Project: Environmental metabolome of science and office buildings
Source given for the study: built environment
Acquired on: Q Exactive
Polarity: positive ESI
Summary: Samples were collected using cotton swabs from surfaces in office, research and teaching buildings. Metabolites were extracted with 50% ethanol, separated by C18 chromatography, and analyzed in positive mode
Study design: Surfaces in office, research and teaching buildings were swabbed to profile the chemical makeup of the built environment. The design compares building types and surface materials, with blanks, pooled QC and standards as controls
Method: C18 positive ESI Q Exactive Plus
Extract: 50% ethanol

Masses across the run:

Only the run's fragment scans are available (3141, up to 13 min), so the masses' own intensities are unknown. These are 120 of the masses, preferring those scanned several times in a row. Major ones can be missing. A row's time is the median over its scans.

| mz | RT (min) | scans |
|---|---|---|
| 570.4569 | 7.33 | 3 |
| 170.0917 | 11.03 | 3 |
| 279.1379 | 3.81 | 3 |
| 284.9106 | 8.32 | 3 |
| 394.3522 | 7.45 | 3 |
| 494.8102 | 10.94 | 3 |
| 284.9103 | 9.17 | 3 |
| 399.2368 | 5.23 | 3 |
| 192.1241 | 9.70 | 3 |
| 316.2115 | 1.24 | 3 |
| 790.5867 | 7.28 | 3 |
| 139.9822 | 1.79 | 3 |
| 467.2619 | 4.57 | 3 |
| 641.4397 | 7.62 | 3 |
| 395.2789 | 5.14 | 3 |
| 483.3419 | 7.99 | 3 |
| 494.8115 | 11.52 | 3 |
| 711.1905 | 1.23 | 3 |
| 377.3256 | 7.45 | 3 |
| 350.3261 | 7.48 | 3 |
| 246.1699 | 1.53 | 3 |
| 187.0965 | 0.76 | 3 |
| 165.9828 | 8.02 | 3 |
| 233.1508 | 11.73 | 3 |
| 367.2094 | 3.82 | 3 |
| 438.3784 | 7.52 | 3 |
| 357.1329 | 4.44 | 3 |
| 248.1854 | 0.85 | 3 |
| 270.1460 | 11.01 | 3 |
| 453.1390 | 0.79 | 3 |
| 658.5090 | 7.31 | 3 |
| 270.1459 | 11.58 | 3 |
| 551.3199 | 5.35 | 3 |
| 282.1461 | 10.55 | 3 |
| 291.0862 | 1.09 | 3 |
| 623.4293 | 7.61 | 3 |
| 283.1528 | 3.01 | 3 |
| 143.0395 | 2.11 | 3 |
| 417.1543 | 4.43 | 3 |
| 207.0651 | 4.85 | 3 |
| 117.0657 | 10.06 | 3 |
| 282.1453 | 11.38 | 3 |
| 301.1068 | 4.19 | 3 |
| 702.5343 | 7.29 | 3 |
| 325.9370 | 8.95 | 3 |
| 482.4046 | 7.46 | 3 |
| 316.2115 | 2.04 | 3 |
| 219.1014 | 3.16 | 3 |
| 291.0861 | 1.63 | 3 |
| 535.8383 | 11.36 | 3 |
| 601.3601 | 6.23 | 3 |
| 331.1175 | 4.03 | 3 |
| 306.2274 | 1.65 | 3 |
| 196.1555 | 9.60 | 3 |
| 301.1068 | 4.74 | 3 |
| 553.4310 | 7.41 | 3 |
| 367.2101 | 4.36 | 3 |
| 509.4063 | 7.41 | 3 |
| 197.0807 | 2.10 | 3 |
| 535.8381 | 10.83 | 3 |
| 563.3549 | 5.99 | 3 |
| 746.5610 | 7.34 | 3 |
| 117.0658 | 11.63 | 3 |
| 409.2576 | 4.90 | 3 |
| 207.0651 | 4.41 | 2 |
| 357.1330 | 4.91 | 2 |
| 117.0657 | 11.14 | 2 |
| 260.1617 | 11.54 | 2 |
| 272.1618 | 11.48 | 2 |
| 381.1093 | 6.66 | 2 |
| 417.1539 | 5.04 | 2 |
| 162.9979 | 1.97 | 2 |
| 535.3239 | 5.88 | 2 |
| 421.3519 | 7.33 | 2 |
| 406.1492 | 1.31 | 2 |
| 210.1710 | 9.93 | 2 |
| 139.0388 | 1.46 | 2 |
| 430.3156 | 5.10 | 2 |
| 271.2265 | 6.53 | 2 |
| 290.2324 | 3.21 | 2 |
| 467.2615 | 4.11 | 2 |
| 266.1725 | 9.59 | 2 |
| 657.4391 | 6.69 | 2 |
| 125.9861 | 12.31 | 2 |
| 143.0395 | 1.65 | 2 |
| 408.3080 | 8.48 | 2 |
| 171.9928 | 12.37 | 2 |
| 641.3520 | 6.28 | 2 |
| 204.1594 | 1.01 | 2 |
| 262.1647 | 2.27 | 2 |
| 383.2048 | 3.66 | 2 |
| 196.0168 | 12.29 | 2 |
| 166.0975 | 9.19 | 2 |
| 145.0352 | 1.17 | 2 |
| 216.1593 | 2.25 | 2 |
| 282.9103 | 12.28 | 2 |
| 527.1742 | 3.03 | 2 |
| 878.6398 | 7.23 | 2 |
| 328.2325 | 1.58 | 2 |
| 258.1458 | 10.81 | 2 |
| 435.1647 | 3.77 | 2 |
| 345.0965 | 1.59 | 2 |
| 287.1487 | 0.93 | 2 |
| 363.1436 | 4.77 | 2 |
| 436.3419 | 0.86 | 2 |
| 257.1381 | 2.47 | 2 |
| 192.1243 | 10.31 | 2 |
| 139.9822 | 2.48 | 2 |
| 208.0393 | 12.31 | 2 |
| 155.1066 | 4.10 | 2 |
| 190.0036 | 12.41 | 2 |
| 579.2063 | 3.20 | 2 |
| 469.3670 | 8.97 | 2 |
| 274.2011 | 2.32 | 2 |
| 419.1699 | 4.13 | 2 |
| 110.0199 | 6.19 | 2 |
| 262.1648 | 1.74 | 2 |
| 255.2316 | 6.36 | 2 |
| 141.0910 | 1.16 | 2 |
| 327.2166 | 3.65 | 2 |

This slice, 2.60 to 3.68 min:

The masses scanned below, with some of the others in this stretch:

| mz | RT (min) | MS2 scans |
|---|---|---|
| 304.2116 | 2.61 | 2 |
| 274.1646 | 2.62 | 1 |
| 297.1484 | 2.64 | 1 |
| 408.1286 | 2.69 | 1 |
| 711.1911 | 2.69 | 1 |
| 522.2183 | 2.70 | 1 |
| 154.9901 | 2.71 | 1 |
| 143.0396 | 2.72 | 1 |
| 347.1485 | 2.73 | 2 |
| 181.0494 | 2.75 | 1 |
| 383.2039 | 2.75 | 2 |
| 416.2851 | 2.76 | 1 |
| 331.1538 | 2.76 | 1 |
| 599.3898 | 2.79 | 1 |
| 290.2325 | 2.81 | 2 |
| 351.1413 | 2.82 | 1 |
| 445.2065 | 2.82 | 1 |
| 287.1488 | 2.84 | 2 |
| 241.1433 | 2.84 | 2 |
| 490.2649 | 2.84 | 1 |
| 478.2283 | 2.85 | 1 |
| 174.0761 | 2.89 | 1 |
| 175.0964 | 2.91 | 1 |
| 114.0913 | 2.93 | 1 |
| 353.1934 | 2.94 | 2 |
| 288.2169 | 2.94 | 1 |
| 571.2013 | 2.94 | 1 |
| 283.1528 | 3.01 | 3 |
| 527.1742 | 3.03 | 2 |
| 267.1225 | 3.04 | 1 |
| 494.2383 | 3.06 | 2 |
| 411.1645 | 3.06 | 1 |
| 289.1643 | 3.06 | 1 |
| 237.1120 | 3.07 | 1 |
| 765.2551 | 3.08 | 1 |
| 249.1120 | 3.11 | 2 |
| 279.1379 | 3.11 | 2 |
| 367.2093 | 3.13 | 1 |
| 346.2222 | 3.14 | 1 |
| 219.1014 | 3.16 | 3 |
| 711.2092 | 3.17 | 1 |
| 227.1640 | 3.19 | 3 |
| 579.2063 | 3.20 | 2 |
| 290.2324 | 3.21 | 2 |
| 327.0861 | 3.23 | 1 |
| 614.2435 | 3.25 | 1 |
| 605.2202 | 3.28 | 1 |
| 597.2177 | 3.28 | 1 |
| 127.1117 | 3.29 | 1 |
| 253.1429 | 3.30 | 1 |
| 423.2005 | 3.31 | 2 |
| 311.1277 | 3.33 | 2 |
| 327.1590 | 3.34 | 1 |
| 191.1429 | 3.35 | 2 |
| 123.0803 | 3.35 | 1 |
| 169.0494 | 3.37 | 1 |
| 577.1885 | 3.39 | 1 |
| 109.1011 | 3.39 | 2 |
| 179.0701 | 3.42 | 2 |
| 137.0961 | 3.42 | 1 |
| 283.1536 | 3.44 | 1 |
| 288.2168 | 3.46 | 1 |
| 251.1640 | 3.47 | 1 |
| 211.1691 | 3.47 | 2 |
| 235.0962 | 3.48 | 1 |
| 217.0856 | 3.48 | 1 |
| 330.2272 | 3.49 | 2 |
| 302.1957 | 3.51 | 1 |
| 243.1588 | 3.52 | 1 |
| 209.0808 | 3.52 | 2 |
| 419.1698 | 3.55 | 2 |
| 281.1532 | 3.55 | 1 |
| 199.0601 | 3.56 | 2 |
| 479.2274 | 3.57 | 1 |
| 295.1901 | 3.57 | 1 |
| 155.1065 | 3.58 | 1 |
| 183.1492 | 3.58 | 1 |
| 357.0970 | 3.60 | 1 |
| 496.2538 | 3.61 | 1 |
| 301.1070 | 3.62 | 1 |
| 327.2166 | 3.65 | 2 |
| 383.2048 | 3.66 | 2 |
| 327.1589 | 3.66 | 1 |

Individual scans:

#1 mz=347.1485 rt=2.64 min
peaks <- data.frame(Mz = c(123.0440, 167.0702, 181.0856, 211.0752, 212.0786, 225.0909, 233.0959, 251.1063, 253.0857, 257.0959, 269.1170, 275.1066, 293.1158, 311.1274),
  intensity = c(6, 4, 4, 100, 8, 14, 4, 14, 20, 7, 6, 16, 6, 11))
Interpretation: Assigned ions: 253.0857 C16H13O3+, 211.0752 C14H11O2+. Tentatively Oc1ccc2cc1-c1cc(ccc1O)CC(O)C(O)CC(O)C(O)C2 or a related isomer (C19H22O6, [M+H]+).
Structure candidates for C19H22O6 [M+H]+, most likely first:
Oc1ccc2cc1-c1cc(ccc1O)CC(O)C(O)CC(O)C(O)C2, p=0.35
Oc1ccc2cc1-c1cc(ccc1O)CC(O)C(O)C(O)CC(O)C2, p=0.08
something else, p=0.57

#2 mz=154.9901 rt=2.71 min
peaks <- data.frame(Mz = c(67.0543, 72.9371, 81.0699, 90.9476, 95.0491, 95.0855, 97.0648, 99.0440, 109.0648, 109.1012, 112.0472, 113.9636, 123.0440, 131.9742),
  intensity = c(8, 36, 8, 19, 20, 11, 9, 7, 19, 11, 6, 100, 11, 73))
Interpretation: Probably not a sample metabolite as such: iron adduct ion, FeC4H7N2O+.

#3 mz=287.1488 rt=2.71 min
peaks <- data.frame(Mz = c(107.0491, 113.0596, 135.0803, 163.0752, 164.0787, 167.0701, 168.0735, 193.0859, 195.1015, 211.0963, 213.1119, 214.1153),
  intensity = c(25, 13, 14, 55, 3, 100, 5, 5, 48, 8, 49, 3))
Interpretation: Assigned product ions: 213.1119 C11H17O4+, 195.1015 C11H15O3+, 167.0701 C9H11O3+, 107.0491 C7H7O+. Likely formula C14H22O6 ([M+H]+, ion C14H23O6+).
Structure candidates for C14H22O6 [M+H]+, most likely first:
COc1cc(CCCO)cc(OC)c1OC(CO)CO, p=0.14
something else, p=0.86

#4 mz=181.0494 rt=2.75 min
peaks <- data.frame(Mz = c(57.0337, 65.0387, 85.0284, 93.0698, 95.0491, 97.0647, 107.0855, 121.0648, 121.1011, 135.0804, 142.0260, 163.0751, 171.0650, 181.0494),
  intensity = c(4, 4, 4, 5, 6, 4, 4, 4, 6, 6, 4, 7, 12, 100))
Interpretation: Peaks explained: 97.0647 C6H9O+, 95.0491 C6H7O+, 93.0698 C7H9+, 85.0284 C4H5O2+, 65.0387 C5H5+, 57.0337 C3H5O+. Composition C9H9O4+; not identified further.

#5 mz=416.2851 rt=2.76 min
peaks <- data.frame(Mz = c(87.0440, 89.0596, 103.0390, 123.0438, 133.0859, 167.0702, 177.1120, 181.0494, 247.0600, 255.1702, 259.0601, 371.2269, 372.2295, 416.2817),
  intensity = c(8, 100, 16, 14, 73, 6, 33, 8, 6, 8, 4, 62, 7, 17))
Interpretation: Fragment formulas: 371.2269 C16H35O9+, 133.0859 C6H13O3+, 89.0596 C4H9O2+. Likely formula C18H38O9 ([M+NH4]+, ion C18H42NO9+). Class: Organooxygen compounds.
Structure candidates for C18H38O9 [M+NH4]+, most likely first:
3,6,9,12,15,18,21,24-octaoxahexacosan-1-ol, CCOCCOCCOCCOCCOCCOCCOCCOCCO, p=0.41
something else, p=0.59

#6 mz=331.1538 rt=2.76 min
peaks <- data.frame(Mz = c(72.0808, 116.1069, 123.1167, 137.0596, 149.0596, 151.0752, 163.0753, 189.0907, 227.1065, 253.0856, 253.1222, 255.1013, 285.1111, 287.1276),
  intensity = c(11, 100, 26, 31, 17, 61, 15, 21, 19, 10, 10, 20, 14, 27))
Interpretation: Fragment formulas: 287.1276 C17H19O4+, 151.0752 C9H11O2+, 137.0596 C8H9O2+, 123.1167 C9H15+. Likely formula C19H22O5 ([M+H]+, ion C19H23O5+).
Structure candidates for C19H22O5 [M+H]+, most likely first:
COc1cc(C2Cc3cc(CCCO)cc(OC)c3O2)ccc1O (in silico), p=0.04
Tetrahydrosappanone A Trimethyl Ether, COc1ccc2c(c1)OCC(Cc1ccc(OC)c(OC)c1)C2O, p=0.04
COc1cc(C2Oc3c(OC)cc(C(C)O)cc3C2C)ccc1O (in silico), p=0.03
something else, p=0.89

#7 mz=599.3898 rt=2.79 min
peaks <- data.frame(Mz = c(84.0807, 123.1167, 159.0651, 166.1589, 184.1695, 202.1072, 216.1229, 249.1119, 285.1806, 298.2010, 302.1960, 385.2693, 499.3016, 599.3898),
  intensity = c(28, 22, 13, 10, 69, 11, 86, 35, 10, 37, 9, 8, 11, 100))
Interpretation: Fragments: 216.1229 C10H18NO4+, 184.1695 C11H22NO+. Ion formula probably C31H55N2O9+.

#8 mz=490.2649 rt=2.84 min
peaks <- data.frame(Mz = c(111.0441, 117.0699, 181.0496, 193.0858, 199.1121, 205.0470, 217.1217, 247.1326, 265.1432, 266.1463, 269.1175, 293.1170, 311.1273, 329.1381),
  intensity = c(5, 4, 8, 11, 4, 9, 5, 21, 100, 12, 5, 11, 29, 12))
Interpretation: Likely formula C23H36O10 ([M+NH4]+, ion C23H40NO10+). This scan alone may not settle the call.

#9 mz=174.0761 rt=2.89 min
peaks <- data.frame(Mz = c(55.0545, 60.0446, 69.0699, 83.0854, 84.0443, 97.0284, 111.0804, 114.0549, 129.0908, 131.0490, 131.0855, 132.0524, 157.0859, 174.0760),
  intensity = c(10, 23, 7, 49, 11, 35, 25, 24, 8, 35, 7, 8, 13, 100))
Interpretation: Assigned ions: 114.0549 C5H8NO2+, 97.0284 C5H5O2+, 83.0854 C6H11+. Ion formula probably C7H12NO4+.

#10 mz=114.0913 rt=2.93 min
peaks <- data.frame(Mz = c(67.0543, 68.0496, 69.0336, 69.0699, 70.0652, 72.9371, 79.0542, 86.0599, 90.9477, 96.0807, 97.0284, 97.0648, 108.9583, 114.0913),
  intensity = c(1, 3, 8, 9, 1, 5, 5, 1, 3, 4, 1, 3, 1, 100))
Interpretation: Fragment formulas: 79.0542 C6H7+, 69.0699 C5H9+, 69.0336 C4H5O+. Tentatively Caprolactam, OC1=NCCCCC1 (C6H11NO, [M+H]+).
Structure candidates, most likely first:
Caprolactam, OC1=NCCCCC1 as [M+H]+, p=0.60
Aminocaproic acid, NCCCCCC(=O)O as [M+H-H2O]+, p=0.08
something else, p=0.32

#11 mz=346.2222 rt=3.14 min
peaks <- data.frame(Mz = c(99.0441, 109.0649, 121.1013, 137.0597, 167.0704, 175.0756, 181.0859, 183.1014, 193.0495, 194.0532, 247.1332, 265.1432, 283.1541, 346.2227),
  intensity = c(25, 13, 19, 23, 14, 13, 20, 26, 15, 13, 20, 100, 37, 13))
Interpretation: Assigned ions: 283.1541 C15H23O5+, 265.1432 C15H21O4+, 183.1014 C10H15O3+. Ion formula probably C17H32NO6+.

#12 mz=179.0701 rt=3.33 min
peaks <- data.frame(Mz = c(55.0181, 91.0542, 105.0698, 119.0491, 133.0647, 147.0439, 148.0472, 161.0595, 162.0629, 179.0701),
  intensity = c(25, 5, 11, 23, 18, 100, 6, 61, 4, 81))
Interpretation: The precursor loses H2O (water) to 161.0595, CH4O (methanol) to 147.0439. Characteristic ions: 147.0439 coumaroyl acylium. Level 2: Coniferyl aldehyde | C10H10O3 | [M+H]+ | COc1cc(C=CC=O)ccc1O No standard was run, so an isomer is possible. Compound class: Benzenoids > Phenols.

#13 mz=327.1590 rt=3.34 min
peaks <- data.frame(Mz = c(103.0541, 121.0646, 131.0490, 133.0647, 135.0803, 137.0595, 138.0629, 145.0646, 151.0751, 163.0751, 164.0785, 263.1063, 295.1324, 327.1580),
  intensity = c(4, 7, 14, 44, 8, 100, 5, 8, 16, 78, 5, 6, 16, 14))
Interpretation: Assigned product ions: 295.1324 C19H19O3+, 163.0751 C10H11O2+, 151.0751 C9H11O2+, 137.0595 C8H9O2+, 133.0647 C9H9O+, 131.0490 C9H7O+. Composition C20H23O4+; not identified further.

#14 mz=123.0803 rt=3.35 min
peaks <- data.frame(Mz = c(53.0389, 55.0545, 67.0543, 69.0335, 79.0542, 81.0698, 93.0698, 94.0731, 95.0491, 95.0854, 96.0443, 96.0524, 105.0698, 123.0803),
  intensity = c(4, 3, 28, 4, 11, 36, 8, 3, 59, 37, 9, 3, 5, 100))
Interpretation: Assigned product ions: 95.0854 C7H11+, 95.0491 C6H7O+, 81.0698 C6H9+. Composition C8H11O+; not identified further.

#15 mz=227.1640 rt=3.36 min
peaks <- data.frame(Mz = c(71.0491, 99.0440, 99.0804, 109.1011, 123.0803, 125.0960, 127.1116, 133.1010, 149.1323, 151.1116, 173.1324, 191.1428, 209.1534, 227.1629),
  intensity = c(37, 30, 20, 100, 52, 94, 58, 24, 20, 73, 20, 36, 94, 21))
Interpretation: Peaks explained: 209.1534 C13H21O2+, 151.1116 C10H15O+, 127.1116 C8H15O+, 109.1011 C8H13+. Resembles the [M+H-H2O]+ spectrum of 3-hydroxy-4-decenoic acid (CCCCCC=CC(O)CC(=O)O, m/z 169.1223); the precursor differs by +C3H6O. Ion formula C13H23O3+. The scaffold is a hypothesis.

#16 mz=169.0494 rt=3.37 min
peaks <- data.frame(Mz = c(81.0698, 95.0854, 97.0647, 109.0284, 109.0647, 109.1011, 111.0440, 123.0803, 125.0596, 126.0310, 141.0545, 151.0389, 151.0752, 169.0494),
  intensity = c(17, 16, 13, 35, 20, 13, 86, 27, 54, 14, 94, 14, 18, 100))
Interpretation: Peaks explained: 141.0545 C7H9O3+, 125.0596 C7H9O2+, 111.0440 C6H7O2+, 109.0284 C6H5O2+. Composition C8H9O4+; not identified further.

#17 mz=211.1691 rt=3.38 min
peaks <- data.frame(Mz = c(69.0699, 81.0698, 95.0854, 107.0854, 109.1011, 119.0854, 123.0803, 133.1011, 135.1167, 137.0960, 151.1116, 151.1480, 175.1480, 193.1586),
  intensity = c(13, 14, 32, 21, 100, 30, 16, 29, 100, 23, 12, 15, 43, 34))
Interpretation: Fragments: 135.1167 C10H15+, 109.1011 C8H13+. Composition C13H23O2+; not identified further.

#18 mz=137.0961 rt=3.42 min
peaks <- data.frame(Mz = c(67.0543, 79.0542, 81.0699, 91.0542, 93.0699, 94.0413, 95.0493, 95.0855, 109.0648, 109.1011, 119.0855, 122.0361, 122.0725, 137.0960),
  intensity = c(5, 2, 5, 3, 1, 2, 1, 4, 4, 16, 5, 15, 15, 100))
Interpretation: Fragments: 119.0855 C9H11+, 109.1011 C8H13+, 109.0648 C7H9O+, 95.0855 C7H11+, 81.0699 C6H9+, 67.0543 C5H7+. Likely formula C9H12O ([M+H]+, ion C9H13O+).
Structure candidates for C9H12O [M+H]+, most likely first:
2,4,4-trimethylcyclohexa-2,5-dien-1-one, CC1=CC(C)(C)C=CC1=O, p=0.08
2,3,6-Trimethylphenol, Cc1ccc(C)c(O)c1C, p=0.08
2,3,5-trimethylphenol, Cc1cc(C)c(C)c(O)c1, p=0.08
2,3,4-trimethylcyclohexa-2,5-dien-1-one, CC1=C(C)C(C)C=CC1=O, p=0.06
3,4,5-trimethylphenol, Cc1cc(O)cc(C)c1C, p=0.06
something else, p=0.64

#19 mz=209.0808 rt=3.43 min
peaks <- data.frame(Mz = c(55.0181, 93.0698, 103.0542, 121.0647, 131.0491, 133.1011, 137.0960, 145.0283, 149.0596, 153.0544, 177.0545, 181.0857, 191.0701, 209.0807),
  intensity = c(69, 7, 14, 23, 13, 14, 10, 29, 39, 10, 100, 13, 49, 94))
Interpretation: The precursor loses H2O (water) to 191.0701, CH4O (methanol) to 177.0545. Diagnostic: 177.0545 feruloyl acylium. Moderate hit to Sinapaldehyde, COc1cc(C=CC=O)cc(OC)c1O; C11H12O4 as [M+H]+. The formula is firmer than the structure.

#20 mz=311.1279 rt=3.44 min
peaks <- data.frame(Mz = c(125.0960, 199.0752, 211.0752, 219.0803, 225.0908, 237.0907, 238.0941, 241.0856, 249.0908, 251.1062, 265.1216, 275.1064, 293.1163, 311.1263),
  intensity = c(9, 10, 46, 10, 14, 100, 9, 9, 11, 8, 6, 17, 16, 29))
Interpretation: Peaks explained: 275.1064 C19H15O2+, 237.0907 C16H13O2+, 211.0752 C14H11O2+. Composition C19H19O4+; not identified further.

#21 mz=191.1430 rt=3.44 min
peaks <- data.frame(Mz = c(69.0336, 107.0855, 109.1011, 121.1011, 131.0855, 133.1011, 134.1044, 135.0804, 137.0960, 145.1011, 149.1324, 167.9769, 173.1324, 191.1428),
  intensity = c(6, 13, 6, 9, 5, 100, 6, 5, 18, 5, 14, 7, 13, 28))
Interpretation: Fragment formulas: 149.1324 C11H17+, 137.0960 C9H13O+, 133.1011 C10H13+. Composition C13H19O+; not identified further.

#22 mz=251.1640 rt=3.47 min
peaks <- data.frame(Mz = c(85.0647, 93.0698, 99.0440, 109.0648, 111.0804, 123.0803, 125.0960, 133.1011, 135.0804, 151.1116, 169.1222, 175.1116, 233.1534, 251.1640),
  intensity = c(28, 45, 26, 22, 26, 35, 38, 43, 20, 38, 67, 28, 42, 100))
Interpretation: Fragments: 169.1222 C10H17O2+, 93.0698 C7H9+. Composition C15H23O3+; not identified further.

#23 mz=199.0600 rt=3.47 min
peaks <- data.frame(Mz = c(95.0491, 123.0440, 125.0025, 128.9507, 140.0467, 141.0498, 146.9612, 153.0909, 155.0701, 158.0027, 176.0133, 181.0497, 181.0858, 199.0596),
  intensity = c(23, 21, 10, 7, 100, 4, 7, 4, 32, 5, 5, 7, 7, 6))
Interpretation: Likely formula C9H10O5 ([M+H]+, ion C9H11O5+). Class: Benzene and substituted derivatives.

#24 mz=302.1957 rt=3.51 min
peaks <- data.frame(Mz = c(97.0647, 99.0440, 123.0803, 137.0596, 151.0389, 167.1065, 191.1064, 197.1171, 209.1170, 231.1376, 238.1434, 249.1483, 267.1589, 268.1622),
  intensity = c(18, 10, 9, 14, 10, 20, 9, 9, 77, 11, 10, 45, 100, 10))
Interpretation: Assigned product ions: 267.1589 C15H23O4+, 249.1483 C15H21O3+, 209.1170 C12H17O3+, 167.1065 C10H15O2+. Likely formula C15H24O5 ([M+NH4]+, ion C15H28NO5+).

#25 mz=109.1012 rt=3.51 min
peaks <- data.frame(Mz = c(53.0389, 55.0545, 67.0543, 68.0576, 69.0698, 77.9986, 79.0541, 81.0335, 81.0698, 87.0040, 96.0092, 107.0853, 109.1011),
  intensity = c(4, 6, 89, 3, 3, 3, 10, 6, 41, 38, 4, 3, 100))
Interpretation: Assigned product ions: 81.0698 C6H9+, 67.0543 C5H7+. Composition C8H13+; not identified further.

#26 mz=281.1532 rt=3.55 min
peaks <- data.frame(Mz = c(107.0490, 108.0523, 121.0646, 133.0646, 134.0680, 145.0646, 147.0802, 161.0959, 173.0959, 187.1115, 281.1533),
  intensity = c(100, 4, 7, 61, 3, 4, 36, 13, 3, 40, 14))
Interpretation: Assigned product ions: 133.0646 C9H9O+, 107.0490 C7H7O+. Composition C19H21O2+; not identified further.

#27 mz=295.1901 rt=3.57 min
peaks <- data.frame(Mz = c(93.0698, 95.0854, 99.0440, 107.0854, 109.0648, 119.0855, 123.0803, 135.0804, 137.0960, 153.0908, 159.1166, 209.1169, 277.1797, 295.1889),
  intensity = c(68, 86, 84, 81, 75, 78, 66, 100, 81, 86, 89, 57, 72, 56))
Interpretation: Assigned ions: 159.1166 C12H15+, 135.0804 C9H11O+. Likely formula C17H26O4 ([M+H]+, ion C17H27O4+).

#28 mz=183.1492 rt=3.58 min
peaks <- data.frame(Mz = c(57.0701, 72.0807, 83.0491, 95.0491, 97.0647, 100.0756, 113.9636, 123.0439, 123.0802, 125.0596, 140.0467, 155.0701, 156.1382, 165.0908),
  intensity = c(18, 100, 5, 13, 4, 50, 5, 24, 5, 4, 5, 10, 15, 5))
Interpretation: Fragment formulas: 100.0756 C5H10NO+, 72.0807 C4H10N+, 57.0701 C4H9+. Composition C10H19N2O+; not identified further.

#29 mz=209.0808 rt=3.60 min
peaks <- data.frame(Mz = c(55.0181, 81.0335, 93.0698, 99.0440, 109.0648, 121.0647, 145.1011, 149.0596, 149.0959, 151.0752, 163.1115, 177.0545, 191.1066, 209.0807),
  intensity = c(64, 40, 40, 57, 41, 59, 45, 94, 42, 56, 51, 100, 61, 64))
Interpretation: Peaks explained: 177.0545 C10H9O3+, 149.0596 C9H9O2+, 121.0647 C8H9O+, 55.0181 C3H3O+. Composition C11H13O4+; not identified further.

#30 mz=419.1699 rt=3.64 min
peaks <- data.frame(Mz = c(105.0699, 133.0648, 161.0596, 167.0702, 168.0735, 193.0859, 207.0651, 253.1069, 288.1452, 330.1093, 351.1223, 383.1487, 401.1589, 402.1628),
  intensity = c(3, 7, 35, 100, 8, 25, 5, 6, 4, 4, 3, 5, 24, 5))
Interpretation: Peaks explained: 167.0702 C9H11O3+, 161.0596 C10H9O2+. Composition C22H27O8+; not identified further. Class: Furanoid lignans.

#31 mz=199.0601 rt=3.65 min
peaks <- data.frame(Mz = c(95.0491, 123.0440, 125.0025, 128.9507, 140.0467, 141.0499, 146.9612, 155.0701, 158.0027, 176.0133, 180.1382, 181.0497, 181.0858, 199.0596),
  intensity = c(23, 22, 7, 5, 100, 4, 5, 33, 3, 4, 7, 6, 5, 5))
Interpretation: Neutral losses: CO2 (carbon dioxide) to 155.0701. [M+H]+ of C9H10O5. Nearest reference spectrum Syringic acid, COc1cc(C(=O)O)cc(OC)c1O; the fit is partial, so an isomer is as likely.

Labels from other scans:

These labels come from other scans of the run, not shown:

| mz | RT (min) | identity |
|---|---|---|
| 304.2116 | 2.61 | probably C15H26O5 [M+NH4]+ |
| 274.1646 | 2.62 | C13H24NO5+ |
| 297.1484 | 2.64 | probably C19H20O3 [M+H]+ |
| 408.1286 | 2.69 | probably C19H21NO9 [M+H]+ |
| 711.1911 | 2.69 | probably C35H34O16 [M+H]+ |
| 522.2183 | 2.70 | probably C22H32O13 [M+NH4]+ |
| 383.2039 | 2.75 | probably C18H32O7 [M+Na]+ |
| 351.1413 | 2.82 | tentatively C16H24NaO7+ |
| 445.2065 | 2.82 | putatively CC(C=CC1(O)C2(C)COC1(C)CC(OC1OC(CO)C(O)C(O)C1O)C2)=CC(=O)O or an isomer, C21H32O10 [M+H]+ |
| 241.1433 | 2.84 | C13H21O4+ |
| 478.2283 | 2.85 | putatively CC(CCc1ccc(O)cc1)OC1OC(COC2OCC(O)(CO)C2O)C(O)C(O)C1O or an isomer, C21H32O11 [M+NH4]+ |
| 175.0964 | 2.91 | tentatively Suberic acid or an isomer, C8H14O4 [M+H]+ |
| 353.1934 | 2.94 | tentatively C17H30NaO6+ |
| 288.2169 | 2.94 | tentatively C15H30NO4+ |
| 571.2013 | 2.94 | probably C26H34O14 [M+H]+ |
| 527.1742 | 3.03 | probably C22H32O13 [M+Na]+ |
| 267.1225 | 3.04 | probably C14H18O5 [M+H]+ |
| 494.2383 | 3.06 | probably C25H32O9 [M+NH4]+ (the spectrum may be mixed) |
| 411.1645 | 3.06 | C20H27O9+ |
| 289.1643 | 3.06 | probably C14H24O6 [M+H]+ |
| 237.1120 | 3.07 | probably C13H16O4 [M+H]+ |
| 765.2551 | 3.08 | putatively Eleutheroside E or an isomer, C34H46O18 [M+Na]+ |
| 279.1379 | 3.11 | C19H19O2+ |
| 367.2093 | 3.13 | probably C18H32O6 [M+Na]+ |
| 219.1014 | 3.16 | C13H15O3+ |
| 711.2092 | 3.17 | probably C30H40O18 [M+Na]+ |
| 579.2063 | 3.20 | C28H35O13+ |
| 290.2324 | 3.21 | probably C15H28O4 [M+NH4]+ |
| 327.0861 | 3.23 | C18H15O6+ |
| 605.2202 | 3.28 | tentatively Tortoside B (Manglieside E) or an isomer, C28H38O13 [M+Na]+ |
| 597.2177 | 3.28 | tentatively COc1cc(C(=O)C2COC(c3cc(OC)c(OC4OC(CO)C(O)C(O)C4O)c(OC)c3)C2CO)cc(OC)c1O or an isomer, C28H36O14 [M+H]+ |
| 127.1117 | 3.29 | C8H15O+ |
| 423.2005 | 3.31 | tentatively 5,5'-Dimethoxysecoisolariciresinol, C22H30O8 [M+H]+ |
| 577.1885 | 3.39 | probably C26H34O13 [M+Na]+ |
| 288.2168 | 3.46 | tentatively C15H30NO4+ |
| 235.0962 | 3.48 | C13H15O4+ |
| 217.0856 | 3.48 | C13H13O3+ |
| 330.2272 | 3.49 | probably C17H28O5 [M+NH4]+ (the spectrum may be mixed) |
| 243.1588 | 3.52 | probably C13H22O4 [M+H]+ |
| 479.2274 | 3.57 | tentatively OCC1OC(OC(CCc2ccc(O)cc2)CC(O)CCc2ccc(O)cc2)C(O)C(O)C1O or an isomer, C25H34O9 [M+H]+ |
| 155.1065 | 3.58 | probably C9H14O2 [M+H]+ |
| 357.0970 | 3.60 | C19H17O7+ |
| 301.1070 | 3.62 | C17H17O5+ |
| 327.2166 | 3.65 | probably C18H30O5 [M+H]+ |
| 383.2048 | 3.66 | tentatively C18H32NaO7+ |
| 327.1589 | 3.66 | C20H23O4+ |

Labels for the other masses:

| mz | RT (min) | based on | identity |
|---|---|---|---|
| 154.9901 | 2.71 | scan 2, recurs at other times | probably an iron adduct ion (perhaps background, or a peak's tail) |
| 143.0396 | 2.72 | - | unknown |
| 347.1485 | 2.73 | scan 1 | tentatively Oc1ccc2cc1-c1cc(ccc1O)CC(O)C(O)CC(O)C(O)C2 or an isomer, C19H22O6 [M+H]+ |
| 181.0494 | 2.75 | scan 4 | C9H9O4+ |
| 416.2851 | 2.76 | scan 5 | probably C18H38O9 [M+NH4]+ |
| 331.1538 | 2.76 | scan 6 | probably C19H22O5 [M+H]+ |
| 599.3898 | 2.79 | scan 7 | tentatively C31H55N2O9+ |
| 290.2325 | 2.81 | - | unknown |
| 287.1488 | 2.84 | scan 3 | probably C14H22O6 [M+H]+ |
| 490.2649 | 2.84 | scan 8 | probably C23H36O10 [M+NH4]+ |
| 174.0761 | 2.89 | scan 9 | tentatively C7H12NO4+ |
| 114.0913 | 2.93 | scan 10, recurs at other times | tentatively Caprolactam, C6H11NO [M+H]+, usually a lab contaminant (perhaps background, or a peak's tail) |
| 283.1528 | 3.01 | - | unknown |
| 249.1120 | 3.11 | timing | probably [M+H-H2O]+ of the molecule that gives 267.1225 (C14H18O5) |
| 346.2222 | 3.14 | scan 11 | tentatively C17H32NO6+ |
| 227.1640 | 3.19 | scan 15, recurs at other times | C13H23O3+ (perhaps background, or a peak's tail) |
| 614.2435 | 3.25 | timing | probably [M+NH4]+ of the molecule that gives 597.2177 (C28H36O14) |
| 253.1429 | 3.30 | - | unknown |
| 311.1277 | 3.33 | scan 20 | C19H19O4+ |
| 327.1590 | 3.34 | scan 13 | C20H23O4+ |
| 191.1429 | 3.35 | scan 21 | C13H19O+ |
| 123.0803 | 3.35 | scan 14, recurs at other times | C8H11O+ (perhaps background, or a peak's tail) |
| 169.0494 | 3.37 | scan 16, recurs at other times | C8H9O4+ (perhaps background, or a peak's tail) |
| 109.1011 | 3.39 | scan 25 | C8H13+ |
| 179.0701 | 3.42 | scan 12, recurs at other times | putatively Coniferyl aldehyde, C10H10O3 [M+H]+ (perhaps background, or a peak's tail) |
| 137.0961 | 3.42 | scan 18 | probably C9H12O [M+H]+ |
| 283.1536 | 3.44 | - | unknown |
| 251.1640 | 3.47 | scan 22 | C15H23O3+ |
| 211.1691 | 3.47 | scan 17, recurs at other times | C13H23O2+ (perhaps background, or a peak's tail) |
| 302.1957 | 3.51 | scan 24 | probably C15H24O5 [M+NH4]+ |
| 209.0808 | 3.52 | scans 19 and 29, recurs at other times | tentatively Sinapaldehyde or an isomer, C11H12O4 [M+H]+ (perhaps background, or a peak's tail) |
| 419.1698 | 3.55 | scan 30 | C22H27O8+ |
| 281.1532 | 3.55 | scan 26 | C19H21O2+ |
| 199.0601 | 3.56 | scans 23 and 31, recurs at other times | tentatively Syringic acid or an isomer, C9H10O5 [M+H]+ (perhaps background, or a peak's tail) |
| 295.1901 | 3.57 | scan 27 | probably C17H26O4 [M+H]+ |
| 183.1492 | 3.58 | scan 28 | C10H19N2O+ |
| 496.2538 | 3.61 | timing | probably [M+NH4]+ of the molecule that gives 479.2274 (C25H34O9) |

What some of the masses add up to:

- At 3.04 min, 2 masses probably come from one molecule, C14H18O5: 267.1225 [M+H]+ and 249.1120 [M+H-H2O]+.
- At 3.28 min, 2 masses probably come from one molecule, tentatively COc1cc(C(=O)C2COC(c3cc(OC)c(OC4OC(CO)C(O)C(O)C4O)c(OC)c3)C2CO)cc(OC)c1O or an isomer (C28H36O14): 597.2177 [M+H]+ and 614.2435 [M+NH4]+.
- At 3.57 min, 2 masses probably come from one molecule, tentatively OCC1OC(OC(CCc2ccc(O)cc2)CC(O)CCc2ccc(O)cc2)C(O)C(O)C1O or an isomer (C25H34O9): 479.2274 [M+H]+ and 496.2538 [M+NH4]+.